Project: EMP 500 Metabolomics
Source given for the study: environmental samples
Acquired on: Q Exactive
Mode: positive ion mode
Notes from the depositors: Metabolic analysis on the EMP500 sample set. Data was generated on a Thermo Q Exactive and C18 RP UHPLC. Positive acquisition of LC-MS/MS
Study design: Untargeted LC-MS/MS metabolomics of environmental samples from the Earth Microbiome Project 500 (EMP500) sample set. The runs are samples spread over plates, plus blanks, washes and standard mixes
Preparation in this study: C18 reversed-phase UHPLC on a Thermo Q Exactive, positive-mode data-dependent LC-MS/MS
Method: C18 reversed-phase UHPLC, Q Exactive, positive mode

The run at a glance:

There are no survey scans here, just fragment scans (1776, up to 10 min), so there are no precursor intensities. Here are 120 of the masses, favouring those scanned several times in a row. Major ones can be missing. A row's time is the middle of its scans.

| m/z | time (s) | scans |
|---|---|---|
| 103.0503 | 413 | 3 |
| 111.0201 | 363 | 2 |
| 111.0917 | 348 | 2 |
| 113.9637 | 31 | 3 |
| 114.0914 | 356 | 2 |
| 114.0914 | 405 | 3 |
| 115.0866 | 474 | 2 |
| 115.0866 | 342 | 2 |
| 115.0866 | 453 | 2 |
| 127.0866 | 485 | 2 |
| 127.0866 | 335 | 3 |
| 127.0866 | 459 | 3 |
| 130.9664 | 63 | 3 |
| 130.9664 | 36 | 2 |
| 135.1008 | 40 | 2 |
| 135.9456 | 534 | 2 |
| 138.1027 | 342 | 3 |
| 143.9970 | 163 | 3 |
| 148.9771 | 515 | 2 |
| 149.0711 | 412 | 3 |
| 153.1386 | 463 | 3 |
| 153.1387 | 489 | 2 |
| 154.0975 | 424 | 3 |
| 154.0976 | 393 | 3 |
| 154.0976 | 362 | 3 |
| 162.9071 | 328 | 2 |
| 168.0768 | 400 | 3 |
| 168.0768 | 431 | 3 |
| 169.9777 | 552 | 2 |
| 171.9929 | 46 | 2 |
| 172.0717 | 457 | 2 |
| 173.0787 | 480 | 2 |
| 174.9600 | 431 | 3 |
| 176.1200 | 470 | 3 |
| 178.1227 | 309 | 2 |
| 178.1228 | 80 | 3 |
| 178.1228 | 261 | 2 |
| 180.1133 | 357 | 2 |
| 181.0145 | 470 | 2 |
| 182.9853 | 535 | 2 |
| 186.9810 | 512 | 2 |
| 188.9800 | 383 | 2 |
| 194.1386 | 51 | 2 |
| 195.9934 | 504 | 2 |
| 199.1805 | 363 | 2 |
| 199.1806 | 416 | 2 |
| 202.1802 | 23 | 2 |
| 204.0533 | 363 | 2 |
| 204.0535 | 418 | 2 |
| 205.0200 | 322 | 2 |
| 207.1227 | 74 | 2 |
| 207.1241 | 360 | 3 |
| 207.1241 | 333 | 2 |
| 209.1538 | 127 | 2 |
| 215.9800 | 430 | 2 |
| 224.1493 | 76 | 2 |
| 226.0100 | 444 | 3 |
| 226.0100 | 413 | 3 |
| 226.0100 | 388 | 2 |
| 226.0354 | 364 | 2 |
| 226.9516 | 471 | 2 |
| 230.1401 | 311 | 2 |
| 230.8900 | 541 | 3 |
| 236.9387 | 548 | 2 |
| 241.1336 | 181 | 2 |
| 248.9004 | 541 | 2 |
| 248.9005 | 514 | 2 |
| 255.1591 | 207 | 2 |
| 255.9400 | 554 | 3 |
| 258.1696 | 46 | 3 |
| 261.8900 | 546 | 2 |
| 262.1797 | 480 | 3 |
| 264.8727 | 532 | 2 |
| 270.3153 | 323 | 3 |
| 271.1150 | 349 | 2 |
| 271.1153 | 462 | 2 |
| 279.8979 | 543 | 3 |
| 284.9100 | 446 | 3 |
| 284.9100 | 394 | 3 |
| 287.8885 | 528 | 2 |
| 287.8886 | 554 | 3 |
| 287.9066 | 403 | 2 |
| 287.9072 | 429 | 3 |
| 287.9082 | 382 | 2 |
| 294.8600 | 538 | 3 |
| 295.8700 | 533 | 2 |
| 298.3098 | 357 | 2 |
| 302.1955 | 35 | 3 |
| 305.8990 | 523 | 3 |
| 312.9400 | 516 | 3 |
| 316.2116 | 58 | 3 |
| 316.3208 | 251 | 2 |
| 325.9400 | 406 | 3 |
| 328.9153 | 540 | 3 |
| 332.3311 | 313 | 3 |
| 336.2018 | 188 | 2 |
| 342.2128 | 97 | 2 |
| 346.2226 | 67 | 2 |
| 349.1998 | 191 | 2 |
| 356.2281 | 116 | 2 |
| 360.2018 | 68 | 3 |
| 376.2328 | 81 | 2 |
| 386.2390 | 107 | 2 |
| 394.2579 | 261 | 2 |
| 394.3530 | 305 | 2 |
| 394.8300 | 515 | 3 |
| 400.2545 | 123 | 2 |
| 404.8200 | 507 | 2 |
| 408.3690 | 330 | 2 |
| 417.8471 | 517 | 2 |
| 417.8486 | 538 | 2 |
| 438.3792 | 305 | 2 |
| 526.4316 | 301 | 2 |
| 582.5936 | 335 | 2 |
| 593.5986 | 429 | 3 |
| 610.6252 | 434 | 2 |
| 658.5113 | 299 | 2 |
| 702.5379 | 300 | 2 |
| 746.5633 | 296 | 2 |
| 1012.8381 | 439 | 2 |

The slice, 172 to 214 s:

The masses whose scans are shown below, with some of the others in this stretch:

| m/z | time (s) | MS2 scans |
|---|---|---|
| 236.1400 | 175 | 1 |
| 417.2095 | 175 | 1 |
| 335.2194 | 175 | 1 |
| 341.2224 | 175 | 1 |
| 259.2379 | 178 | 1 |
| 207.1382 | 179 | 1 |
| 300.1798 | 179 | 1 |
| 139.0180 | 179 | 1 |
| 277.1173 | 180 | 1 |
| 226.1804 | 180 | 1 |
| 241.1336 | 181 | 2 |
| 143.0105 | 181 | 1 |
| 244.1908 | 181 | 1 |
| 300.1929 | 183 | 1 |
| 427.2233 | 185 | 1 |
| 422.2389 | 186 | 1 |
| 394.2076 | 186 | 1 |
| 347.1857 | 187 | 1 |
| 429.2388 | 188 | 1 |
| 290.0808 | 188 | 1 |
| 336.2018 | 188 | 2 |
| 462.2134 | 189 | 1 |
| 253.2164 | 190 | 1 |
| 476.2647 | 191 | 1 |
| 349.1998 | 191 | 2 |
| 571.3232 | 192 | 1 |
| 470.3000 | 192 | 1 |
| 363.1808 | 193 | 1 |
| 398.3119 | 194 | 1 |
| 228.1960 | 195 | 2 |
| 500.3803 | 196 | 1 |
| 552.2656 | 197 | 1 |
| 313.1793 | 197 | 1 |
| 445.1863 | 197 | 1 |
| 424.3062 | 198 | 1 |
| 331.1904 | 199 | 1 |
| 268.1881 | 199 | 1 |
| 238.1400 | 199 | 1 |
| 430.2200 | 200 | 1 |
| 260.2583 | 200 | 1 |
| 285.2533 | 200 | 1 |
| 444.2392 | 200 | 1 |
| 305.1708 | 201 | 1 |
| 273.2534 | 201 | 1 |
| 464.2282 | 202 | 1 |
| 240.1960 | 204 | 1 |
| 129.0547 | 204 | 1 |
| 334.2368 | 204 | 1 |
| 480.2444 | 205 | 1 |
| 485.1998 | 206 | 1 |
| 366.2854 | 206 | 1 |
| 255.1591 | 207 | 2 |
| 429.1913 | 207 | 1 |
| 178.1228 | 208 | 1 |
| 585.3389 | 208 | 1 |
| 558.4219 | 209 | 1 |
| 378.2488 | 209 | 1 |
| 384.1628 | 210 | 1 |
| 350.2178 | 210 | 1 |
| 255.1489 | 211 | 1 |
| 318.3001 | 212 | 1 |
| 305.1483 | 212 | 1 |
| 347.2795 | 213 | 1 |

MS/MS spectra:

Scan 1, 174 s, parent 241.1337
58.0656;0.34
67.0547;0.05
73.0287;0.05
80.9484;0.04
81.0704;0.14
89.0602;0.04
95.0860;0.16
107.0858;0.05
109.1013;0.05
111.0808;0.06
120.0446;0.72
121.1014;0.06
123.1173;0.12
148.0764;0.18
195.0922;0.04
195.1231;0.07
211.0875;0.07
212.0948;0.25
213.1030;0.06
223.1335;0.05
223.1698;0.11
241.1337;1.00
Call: Likely formula C15H16N2O ([M+H]+, ion C15H17N2O+). (p = 0.85). Class: Benzene and substituted derivatives.
Peak formulas, by exact mass: 58.0656: C3H8N+; 67.0547: C5H7+; 81.0704: C6H9+; 95.0860: C7H11+; 107.0858: C8H11+; 109.1013: C8H13+; 111.0808: C7H11O+; 120.0446: C7H6NO+; 121.1014: C9H13+; 148.0764: C9H10NO+; 195.0922: C13H11N2+; 211.0875: C13H11N2O+; 212.0948: C13H12N2O+•; 213.1030: C13H13N2O+; 241.1337: precursor

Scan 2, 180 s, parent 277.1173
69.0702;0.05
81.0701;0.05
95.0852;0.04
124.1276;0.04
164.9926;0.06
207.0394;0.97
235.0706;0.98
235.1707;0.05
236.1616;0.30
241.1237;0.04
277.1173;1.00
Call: Ion formula probably C15H18FN2S+. (p = 0.51).
Peak formulas, by exact mass: 69.0702: C5H9+; 81.0701: C6H9+; 95.0852: C7H11+; 207.0394: C10H8FN2S+; 235.0706: C12H12FN2S+; 277.1173: precursor

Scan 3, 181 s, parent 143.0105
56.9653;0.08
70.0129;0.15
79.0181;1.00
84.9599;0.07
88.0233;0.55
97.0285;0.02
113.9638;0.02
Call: Ion formula probably C7H4NaO2+. This ion alone may not settle the call. (p = 0.58).
Peak formulas, by exact mass: 79.0181: C5H3O+

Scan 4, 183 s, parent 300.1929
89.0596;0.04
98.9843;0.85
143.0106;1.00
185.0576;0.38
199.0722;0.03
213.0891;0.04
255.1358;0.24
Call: Losses from the precursor: C2H7N to 255.1358. Candidate ion formulas, none certain: C12H31NO5P+ 0.12. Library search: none.

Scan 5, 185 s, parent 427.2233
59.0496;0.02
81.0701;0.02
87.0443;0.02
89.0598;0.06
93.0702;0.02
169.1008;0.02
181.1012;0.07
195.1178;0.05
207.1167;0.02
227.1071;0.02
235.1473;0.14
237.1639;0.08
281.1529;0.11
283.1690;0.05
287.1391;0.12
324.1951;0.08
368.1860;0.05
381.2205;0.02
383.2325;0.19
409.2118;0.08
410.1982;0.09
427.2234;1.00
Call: Ion formula C24H31N2O5+; adduct and structure open. (p = 0.97).
Peak formulas, by exact mass: 59.0496: C3H7O+; 81.0701: C6H9+; 87.0443: C4H7O2+; 93.0702: C7H9+; 169.1008: C13H13+; 181.1012: C14H13+; 195.1178: C15H15+; 207.1167: C16H15+; 227.1071: C15H15O2+; 237.1639: C18H21+; 281.1529: C19H21O2+; 283.1690: C19H23O2+; 287.1391: C16H19N2O3+; 324.1951: C21H26NO2+; 368.1860: C22H26NO4+; 383.2325: C23H31N2O3+; 409.2118: C24H29N2O4+; 410.1982: C24H28NO5+; 427.2234: precursor

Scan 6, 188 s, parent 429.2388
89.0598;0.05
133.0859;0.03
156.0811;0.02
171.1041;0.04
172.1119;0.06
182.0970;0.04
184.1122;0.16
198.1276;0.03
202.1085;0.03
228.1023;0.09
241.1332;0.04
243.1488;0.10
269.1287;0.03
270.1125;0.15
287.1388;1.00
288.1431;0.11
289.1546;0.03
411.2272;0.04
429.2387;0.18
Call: Ion formula C24H33N2O5+; adduct and structure open. (p = 0.99).
Peak formulas, by exact mass: 172.1119: C12H14N+; 184.1122: C13H14N+; 228.1023: C14H14NO2+; 241.1332: C15H17N2O+; 243.1488: C15H19N2O+; 270.1125: C16H16NO3+; 287.1388: C16H19N2O3+; 411.2272: C24H31N2O4+; 429.2387: precursor

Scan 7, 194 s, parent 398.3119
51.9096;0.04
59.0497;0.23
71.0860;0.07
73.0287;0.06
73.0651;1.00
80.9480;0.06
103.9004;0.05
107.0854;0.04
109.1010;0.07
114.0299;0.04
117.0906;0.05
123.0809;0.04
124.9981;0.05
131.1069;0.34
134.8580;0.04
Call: Likely formula C19H40O7 ([M+NH4]+, ion C19H44NO7+). (p = 0.96). Class: Organooxygen compounds.
Candidates for C19H40O7 [M+NH4]+, with the chance of each: COCC(C)OCC(C)OCC(C)OCC(C)OCC(C)OCC(C)O 21%; COC(C)COC(C)COC(C)COC(C)COC(C)COC(C)CO 7%; other 72%
Peak formulas, by exact mass: 59.0497: C3H7O+; 71.0860: C5H11+; 73.0287: C3H5O2+; 73.0651: C4H9O+; 107.0854: C8H11+; 109.1010: C8H13+; 117.0906: C6H13O2+; 123.0809: C8H11O+; 131.1069: C7H15O2+

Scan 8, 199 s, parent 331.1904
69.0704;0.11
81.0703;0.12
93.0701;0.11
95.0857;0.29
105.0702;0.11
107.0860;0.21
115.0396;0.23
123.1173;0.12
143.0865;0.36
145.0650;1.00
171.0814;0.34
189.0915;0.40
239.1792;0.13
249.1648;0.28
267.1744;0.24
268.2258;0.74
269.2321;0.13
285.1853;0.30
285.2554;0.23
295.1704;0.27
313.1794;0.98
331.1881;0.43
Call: Ion formula C20H27O4+; adduct and structure open. (p = 0.99).
Peak formulas, by exact mass: 69.0704: C5H9+; 81.0703: C6H9+; 93.0701: C7H9+; 95.0857: C7H11+; 105.0702: C8H9+; 107.0860: C8H11+; 115.0396: C5H7O3+; 123.1173: C9H15+; 143.0865: C11H11+; 145.0650: C10H9O+; 171.0814: C12H11O+; 189.0915: C12H13O2+; 239.1792: C18H23+; 249.1648: C19H21+; 267.1744: C19H23O+; 285.1853: C19H25O2+; 295.1704: C20H23O2+; 313.1794: C20H25O3+; 331.1881: precursor

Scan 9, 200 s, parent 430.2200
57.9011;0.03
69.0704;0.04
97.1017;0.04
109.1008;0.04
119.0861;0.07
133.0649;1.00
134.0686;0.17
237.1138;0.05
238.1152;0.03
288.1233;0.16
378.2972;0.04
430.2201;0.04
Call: Ion formula probably C22H33NNaO6+. This ion alone may not settle the call. (p = 0.86).
Peak formulas, by exact mass: 69.0704: C5H9+; 97.1017: C7H13+; 119.0861: C9H11+; 133.0649: C9H9O+; 288.1233: C16H18NO4+; 430.2201: precursor

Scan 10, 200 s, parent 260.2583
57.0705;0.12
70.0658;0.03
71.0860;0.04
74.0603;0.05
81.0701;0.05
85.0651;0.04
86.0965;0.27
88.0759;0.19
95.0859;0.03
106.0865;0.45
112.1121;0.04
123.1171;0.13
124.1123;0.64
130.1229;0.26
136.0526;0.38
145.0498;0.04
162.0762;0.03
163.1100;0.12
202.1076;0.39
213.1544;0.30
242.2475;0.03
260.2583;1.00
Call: Ion formula C15H34NO2+; adduct and structure open. (p = 1.00).
Peak formulas, by exact mass: 57.0705: C4H9+; 71.0860: C5H11+; 81.0701: C6H9+; 85.0651: C5H9O+; 95.0859: C7H11+; 123.1171: C9H15+; 242.2475: C15H32NO+; 260.2583: precursor

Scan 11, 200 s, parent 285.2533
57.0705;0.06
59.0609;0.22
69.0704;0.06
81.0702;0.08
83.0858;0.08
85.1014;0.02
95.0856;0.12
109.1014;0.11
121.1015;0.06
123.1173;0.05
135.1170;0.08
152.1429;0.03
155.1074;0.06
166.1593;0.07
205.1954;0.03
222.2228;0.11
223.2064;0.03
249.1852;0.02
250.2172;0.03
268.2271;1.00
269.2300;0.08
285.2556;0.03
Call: Ion formula C16H33N2O2+; adduct and structure open. (p = 0.94).
Peak formulas, by exact mass: 57.0705: C4H9+; 59.0609: C2H7N2+; 69.0704: C5H9+; 81.0702: C6H9+; 83.0858: C6H11+; 95.0856: C7H11+; 109.1014: C8H13+; 121.1015: C9H13+; 123.1173: C9H15+; 135.1170: C10H15+; 155.1074: C9H15O2+; 166.1593: C11H20N+; 222.2228: C15H28N+; 268.2271: C16H30NO2+; 285.2556: precursor

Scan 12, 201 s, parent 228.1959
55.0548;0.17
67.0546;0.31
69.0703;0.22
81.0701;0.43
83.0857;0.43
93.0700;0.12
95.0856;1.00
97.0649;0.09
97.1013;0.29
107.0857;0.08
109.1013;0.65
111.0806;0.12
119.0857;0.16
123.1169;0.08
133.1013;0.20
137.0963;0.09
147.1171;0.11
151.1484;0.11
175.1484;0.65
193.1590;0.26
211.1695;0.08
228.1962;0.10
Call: Ion formula C13H26NO2+; adduct and structure open. (p = 1.00). Class: Fatty Acyls.
Peak formulas, by exact mass: 55.0548: C4H7+; 67.0546: C5H7+; 69.0703: C5H9+; 81.0701: C6H9+; 83.0857: C6H11+; 93.0700: C7H9+; 95.0856: C7H11+; 97.0649: C6H9O+; 97.1013: C7H13+; 107.0857: C8H11+; 109.1013: C8H13+; 111.0806: C7H11O+; 119.0857: C9H11+; 123.1169: C9H15+; 133.1013: C10H13+; 147.1171: C11H15+; 151.1484: C11H19+; 175.1484: C13H19+; 193.1590: C13H21O+; 211.1695: C13H23O2+; 228.1962: precursor

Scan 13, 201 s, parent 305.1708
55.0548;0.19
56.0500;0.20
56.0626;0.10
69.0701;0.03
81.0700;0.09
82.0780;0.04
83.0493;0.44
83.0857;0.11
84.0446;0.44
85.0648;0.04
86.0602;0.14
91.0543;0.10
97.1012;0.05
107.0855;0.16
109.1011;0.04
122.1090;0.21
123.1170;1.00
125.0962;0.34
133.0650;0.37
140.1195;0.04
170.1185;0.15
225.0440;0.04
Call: Ion C13H25N2O6+; neutral C13H24N2O6, RDBE 3; structure open.
Peak formulas, by exact mass: 55.0548: C4H7+; 56.0500: C3H6N+; 81.0700: C6H9+; 83.0493: C5H7O+; 83.0857: C6H11+; 84.0446: C4H6NO+; 85.0648: C5H9O+; 86.0602: C4H8NO+; 91.0543: C7H7+; 97.1012: C7H13+; 107.0855: C8H11+; 109.1011: C8H13+; 123.1170: C9H15+; 125.0962: C8H13O+; 133.0650: C9H9O+; 170.1185: C9H16NO2+

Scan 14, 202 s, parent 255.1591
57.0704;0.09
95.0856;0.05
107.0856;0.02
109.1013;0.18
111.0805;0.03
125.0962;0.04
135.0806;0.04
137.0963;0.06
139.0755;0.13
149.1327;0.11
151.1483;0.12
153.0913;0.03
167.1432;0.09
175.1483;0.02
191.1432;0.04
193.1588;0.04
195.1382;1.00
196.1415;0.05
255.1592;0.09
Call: Ion formula C14H23O4+; adduct and structure open. (p = 0.99).
Peak formulas, by exact mass: 57.0704: C4H9+; 95.0856: C7H11+; 109.1013: C8H13+; 125.0962: C8H13O+; 135.0806: C9H11O+; 137.0963: C9H13O+; 139.0755: C8H11O2+; 149.1327: C11H17+; 151.1483: C11H19+; 167.1432: C11H19O+; 191.1432: C13H19O+; 195.1382: C12H19O2+; 255.1592: precursor

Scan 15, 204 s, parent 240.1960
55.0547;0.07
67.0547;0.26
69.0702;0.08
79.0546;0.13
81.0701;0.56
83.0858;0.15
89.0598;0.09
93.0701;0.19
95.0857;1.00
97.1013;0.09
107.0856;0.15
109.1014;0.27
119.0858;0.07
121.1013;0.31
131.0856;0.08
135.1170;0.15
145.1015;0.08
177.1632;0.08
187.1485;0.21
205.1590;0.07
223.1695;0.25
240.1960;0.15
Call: Ion formula C14H26NO2+; adduct and structure open. (p = 0.99).
Peak formulas, by exact mass: 55.0547: C4H7+; 67.0547: C5H7+; 69.0702: C5H9+; 79.0546: C6H7+; 81.0701: C6H9+; 83.0858: C6H11+; 93.0701: C7H9+; 95.0857: C7H11+; 97.1013: C7H13+; 107.0856: C8H11+; 109.1014: C8H13+; 119.0858: C9H11+; 121.1013: C9H13+; 131.0856: C10H11+; 135.1170: C10H15+; 145.1015: C11H13+; 177.1632: C13H21+; 187.1485: C14H19+; 205.1590: C14H21O+; 223.1695: C14H23O2+; 240.1960: precursor

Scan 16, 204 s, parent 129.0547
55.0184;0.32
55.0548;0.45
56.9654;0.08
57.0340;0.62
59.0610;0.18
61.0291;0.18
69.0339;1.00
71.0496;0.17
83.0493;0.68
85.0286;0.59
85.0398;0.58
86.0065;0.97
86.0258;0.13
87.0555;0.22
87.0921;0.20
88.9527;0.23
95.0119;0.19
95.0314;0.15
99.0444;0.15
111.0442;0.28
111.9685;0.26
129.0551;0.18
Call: Ion formula C6H9O3+; adduct and structure open. May be an in-source fragment. (p = 0.99).
Peak formulas, by exact mass: 55.0184: C3H3O+; 55.0548: C4H7+; 57.0340: C3H5O+; 61.0291: C2H5O2+; 69.0339: C4H5O+; 71.0496: C4H7O+; 83.0493: C5H7O+; 85.0286: C4H5O2+; 95.0119: C5H3O2+; 99.0444: C5H7O2+; 111.0442: C6H7O2+; 129.0551: precursor

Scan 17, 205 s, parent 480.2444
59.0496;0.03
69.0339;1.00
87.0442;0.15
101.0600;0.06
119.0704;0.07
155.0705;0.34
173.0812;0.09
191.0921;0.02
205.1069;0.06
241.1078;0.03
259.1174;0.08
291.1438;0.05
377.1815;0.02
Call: Likely formula C21H34O11 ([M+NH4]+, ion C21H38NO11+). (p = 0.99). Class: Carboxylic acids and derivatives.
Candidates for C21H34O11 [M+NH4]+, with the chance of each: COC(=O)CC(C)OC(=O)CC(C)OC(=O)CC(C)OC(=O)CC(C)OC(=O)CC(C)O (in silico) 20%; other 80%
Peak formulas, by exact mass: 69.0339: C4H5O+; 87.0442: C4H7O2+; 101.0600: C5H9O2+; 119.0704: C5H11O3+; 155.0705: C8H11O3+; 173.0812: C8H13O4+; 205.1069: C9H17O5+; 259.1174: C12H19O6+; 291.1438: C13H23O7+

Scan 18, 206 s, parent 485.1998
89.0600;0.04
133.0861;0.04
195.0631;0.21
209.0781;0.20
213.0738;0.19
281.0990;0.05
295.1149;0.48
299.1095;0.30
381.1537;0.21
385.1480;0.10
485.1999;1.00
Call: Appears at about the same time as scan 17, and together they fit one molecule, C21H34O11, as [M+NH4]+ there and [M+Na]+ here. So this ion is probably C21H34NaO11+.
Candidates for C21H34O11 [M+Na]+, with the chance of each: COC(=O)CC(C)OC(=O)CC(C)OC(=O)CC(C)OC(=O)CC(C)OC(=O)CC(C)O (in silico) 23%; other 77%
Peak formulas, by exact mass: 89.0600: C4H9O2+; 133.0861: C6H13O3+; 195.0631: C8H12NaO4+; 209.0781: C9H14NaO4+; 213.0738: C8H14NaO5+; 281.0990: C12H18NaO6+; 295.1149: C13H20NaO6+; 299.1095: C12H20NaO7+; 385.1480: C16H26NaO9+; 485.1999: precursor

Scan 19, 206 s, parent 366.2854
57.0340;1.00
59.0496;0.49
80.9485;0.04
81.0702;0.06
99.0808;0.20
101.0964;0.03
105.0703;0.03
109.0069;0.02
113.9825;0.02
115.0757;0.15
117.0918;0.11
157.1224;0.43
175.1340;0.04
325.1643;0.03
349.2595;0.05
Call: Likely formula C18H36O6 ([M+NH4]+, ion C18H40NO6+). (p = 0.99).
Candidates for C18H36O6 [M+NH4]+, with the chance of each: C=CCOCC(C)OCC(C)OCC(C)OCC(C)OCC(C)O 38%; C=CCOC(C)COC(C)COC(C)COC(C)COC(C)CO 17%; CC1COC(C)COC(C)COC(C)COC(C)COC(C)CO1 16%; other 29%
Peak formulas, by exact mass: 57.0340: C3H5O+; 59.0496: C3H7O+; 81.0702: C6H9+; 99.0808: C6H11O+; 115.0757: C6H11O2+; 117.0918: C6H13O2+; 157.1224: C9H17O2+; 175.1340: C9H19O3+; 349.2595: C18H37O6+

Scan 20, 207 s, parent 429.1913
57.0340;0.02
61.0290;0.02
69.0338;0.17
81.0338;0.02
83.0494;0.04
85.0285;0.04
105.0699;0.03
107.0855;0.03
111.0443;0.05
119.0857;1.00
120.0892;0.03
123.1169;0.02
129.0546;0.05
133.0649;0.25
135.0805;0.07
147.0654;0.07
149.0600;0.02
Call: Ion formula C24H29O7+; adduct and structure open. (p = 0.94).
Peak formulas, by exact mass: 69.0338: C4H5O+; 111.0443: C6H7O2+; 119.0857: C9H11+; 129.0546: C6H9O3+; 133.0649: C9H9O+; 135.0805: C9H11O+; 147.0654: C6H11O4+

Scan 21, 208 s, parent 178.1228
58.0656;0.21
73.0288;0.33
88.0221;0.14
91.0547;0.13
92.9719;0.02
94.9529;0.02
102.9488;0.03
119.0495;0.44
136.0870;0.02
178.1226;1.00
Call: Ion formula C11H16NO+; adduct and structure open. (p = 1.00).
Candidates for C11H16NO [M]+, with the chance of each: trimethyl(phenacyl)azanium, C[N+](C)(C)CC(=O)c1ccccc1 40%; (2-formylphenyl)methyl-trimethylazanium, C[N+](C)(C)Cc1ccccc1C=O 14%; (3-formylphenyl)methyl-trimethylazanium, C[N+](C)(C)Cc1cccc(C=O)c1 10%; (4-formylphenyl)methyl-trimethylazanium, C[N+](C)(C)Cc1ccc(C=O)cc1 3%; other 33%
Peak formulas, by exact mass: 58.0656: C3H8N+; 91.0547: C7H7+; 119.0495: C8H7O+; 178.1226: precursor

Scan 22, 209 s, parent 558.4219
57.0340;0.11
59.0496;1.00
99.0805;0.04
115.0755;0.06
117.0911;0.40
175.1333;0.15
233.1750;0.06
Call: C27H56O10, seen as [M+NH4]+; assigned to PPG (9), CC(O)COC(C)COC(C)COC(C)COC(C)COC(C)COC(C)COC(C)COC(C)CO. (p = 0.97). Class: Organooxygen compounds.
Candidates for C27H56O10 [M+NH4]+, with the chance of each: PPG (9), CC(O)COC(C)COC(C)COC(C)COC(C)COC(C)COC(C)COC(C)COC(C)CO 97%; other 3%
Peak formulas, by exact mass: 57.0340: C3H5O+; 59.0496: C3H7O+; 99.0805: C6H11O+; 115.0755: C6H11O2+; 117.0911: C6H13O2+; 175.1333: C9H19O3+; 233.1750: C12H25O4+

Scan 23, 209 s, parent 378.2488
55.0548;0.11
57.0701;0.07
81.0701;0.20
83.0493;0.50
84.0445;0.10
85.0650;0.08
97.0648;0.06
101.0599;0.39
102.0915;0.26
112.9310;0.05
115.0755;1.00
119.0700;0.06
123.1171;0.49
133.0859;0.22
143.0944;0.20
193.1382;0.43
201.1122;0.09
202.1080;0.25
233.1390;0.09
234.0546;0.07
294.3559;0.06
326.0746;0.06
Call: Ion formula C18H36NO7+; adduct and structure open. (p = 1.00).
Peak formulas, by exact mass: 55.0548: C4H7+; 57.0701: C4H9+; 81.0701: C6H9+; 83.0493: C5H7O+; 85.0650: C5H9O+; 97.0648: C6H9O+; 101.0599: C5H9O2+; 115.0755: C6H11O2+; 119.0700: C5H11O3+; 123.1171: C9H15+; 133.0859: C6H13O3+; 201.1122: C10H17O4+; 202.1080: C9H16NO4+; 233.1390: C11H21O5+

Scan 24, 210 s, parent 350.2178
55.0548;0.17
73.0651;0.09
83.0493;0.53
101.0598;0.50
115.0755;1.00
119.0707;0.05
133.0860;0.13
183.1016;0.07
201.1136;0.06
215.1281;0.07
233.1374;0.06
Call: Likely formula C16H28O7 ([M+NH4]+, ion C16H32NO7+). (p = 0.99).
Peak formulas, by exact mass: 55.0548: C4H7+; 73.0651: C4H9O+; 83.0493: C5H7O+; 101.0598: C5H9O2+; 115.0755: C6H11O2+; 119.0707: C5H11O3+; 133.0860: C6H13O3+; 183.1016: C10H15O3+; 215.1281: C11H19O4+

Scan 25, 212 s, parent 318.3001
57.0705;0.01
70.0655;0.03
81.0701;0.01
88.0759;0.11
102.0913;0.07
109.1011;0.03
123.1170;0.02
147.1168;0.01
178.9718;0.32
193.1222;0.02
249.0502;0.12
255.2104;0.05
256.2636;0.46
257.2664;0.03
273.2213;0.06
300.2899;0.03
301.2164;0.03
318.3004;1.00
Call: Ion formula C18H40NO3+; adduct and structure open. (p = 0.93).
Peak formulas, by exact mass: 70.0655: C4H8N+; 88.0759: C4H10NO+; 102.0913: C5H12NO+; 109.1011: C8H13+; 123.1170: C9H15+; 256.2636: C16H34NO+; 300.2899: C18H38NO2+; 318.3004: precursor

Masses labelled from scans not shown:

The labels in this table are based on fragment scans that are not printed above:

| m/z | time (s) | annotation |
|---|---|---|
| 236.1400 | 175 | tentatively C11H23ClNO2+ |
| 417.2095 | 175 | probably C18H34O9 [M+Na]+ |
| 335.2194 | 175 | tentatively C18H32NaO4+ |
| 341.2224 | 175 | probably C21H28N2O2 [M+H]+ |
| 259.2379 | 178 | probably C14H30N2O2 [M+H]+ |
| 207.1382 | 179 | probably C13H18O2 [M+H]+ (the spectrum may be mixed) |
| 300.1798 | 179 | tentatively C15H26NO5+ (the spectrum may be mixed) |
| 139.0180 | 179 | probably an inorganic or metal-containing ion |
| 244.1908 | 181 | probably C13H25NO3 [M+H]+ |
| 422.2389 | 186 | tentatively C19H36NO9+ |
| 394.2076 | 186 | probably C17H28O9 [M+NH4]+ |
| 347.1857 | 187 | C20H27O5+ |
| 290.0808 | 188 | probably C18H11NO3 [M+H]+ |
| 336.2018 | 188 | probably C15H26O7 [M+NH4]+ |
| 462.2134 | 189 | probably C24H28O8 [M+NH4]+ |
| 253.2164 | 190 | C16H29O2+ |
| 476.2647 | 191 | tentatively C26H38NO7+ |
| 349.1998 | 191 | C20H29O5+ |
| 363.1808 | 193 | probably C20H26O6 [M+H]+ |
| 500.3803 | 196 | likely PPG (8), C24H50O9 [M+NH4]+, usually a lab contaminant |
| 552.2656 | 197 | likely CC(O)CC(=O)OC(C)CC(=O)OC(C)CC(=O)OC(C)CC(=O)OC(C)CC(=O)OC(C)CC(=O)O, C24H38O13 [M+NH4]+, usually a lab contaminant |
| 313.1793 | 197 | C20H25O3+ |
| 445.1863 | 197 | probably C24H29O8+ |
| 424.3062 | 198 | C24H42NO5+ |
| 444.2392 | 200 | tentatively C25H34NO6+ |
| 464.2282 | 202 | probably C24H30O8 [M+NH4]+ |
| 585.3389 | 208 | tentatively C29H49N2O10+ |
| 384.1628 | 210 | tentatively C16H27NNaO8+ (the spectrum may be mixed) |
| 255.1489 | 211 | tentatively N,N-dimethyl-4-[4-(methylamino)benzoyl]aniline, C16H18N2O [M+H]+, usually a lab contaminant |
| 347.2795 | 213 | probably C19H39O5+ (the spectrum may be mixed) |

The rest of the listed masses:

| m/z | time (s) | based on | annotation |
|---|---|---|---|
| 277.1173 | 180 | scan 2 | tentatively C15H18FN2S+ |
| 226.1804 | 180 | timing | probably [M+H-H2O]+ of the molecule that gives 244.1908 (C13H25NO3) |
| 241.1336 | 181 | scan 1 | probably C15H16N2O [M+H]+ |
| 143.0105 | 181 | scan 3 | tentatively C7H4NaO2+ |
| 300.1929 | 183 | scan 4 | unknown |
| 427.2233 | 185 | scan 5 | C24H31N2O5+ |
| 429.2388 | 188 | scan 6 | C24H33N2O5+ |
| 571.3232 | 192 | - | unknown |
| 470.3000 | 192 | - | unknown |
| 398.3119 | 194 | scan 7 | probably C19H40O7 [M+NH4]+ |
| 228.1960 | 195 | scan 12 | C13H26NO2+ |
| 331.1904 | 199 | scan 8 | C20H27O4+ |
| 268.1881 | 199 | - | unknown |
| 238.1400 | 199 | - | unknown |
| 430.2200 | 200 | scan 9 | tentatively C22H33NNaO6+ |
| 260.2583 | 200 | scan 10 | C15H34NO2+ |
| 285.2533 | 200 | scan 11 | C16H33N2O2+ |
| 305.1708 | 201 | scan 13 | C13H25N2O6+ |
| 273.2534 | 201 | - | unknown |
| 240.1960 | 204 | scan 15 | C14H26NO2+ |
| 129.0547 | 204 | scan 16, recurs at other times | C6H9O3+ (perhaps background, or a peak's tail) |
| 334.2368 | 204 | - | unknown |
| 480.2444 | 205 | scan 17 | probably C21H34O11 [M+NH4]+ |
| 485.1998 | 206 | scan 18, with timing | probably [M+Na]+ of the molecule that gives 480.2444 (C21H34O11) |
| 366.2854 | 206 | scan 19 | probably C18H36O6 [M+NH4]+ |
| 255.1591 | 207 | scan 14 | C14H23O4+ |
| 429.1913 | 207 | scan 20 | C24H29O7+ |
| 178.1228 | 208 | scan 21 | C11H16NO+ |
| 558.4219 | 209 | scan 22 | PPG (9), C27H56O10 [M+NH4]+, usually a lab contaminant |
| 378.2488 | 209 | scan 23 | C18H36NO7+ |
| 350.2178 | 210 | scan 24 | probably C16H28O7 [M+NH4]+ |
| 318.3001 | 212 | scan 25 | C18H40NO3+ |
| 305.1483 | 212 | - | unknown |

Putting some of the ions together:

- At 181 s, 2 masses probably come from one molecule, C13H25NO3: 244.1908 [M+H]+ and 226.1804 [M+H-H2O]+.
- At 205 s, 2 masses probably come from one molecule, C21H34O11: 480.2444 [M+NH4]+ and 485.1998 [M+Na]+.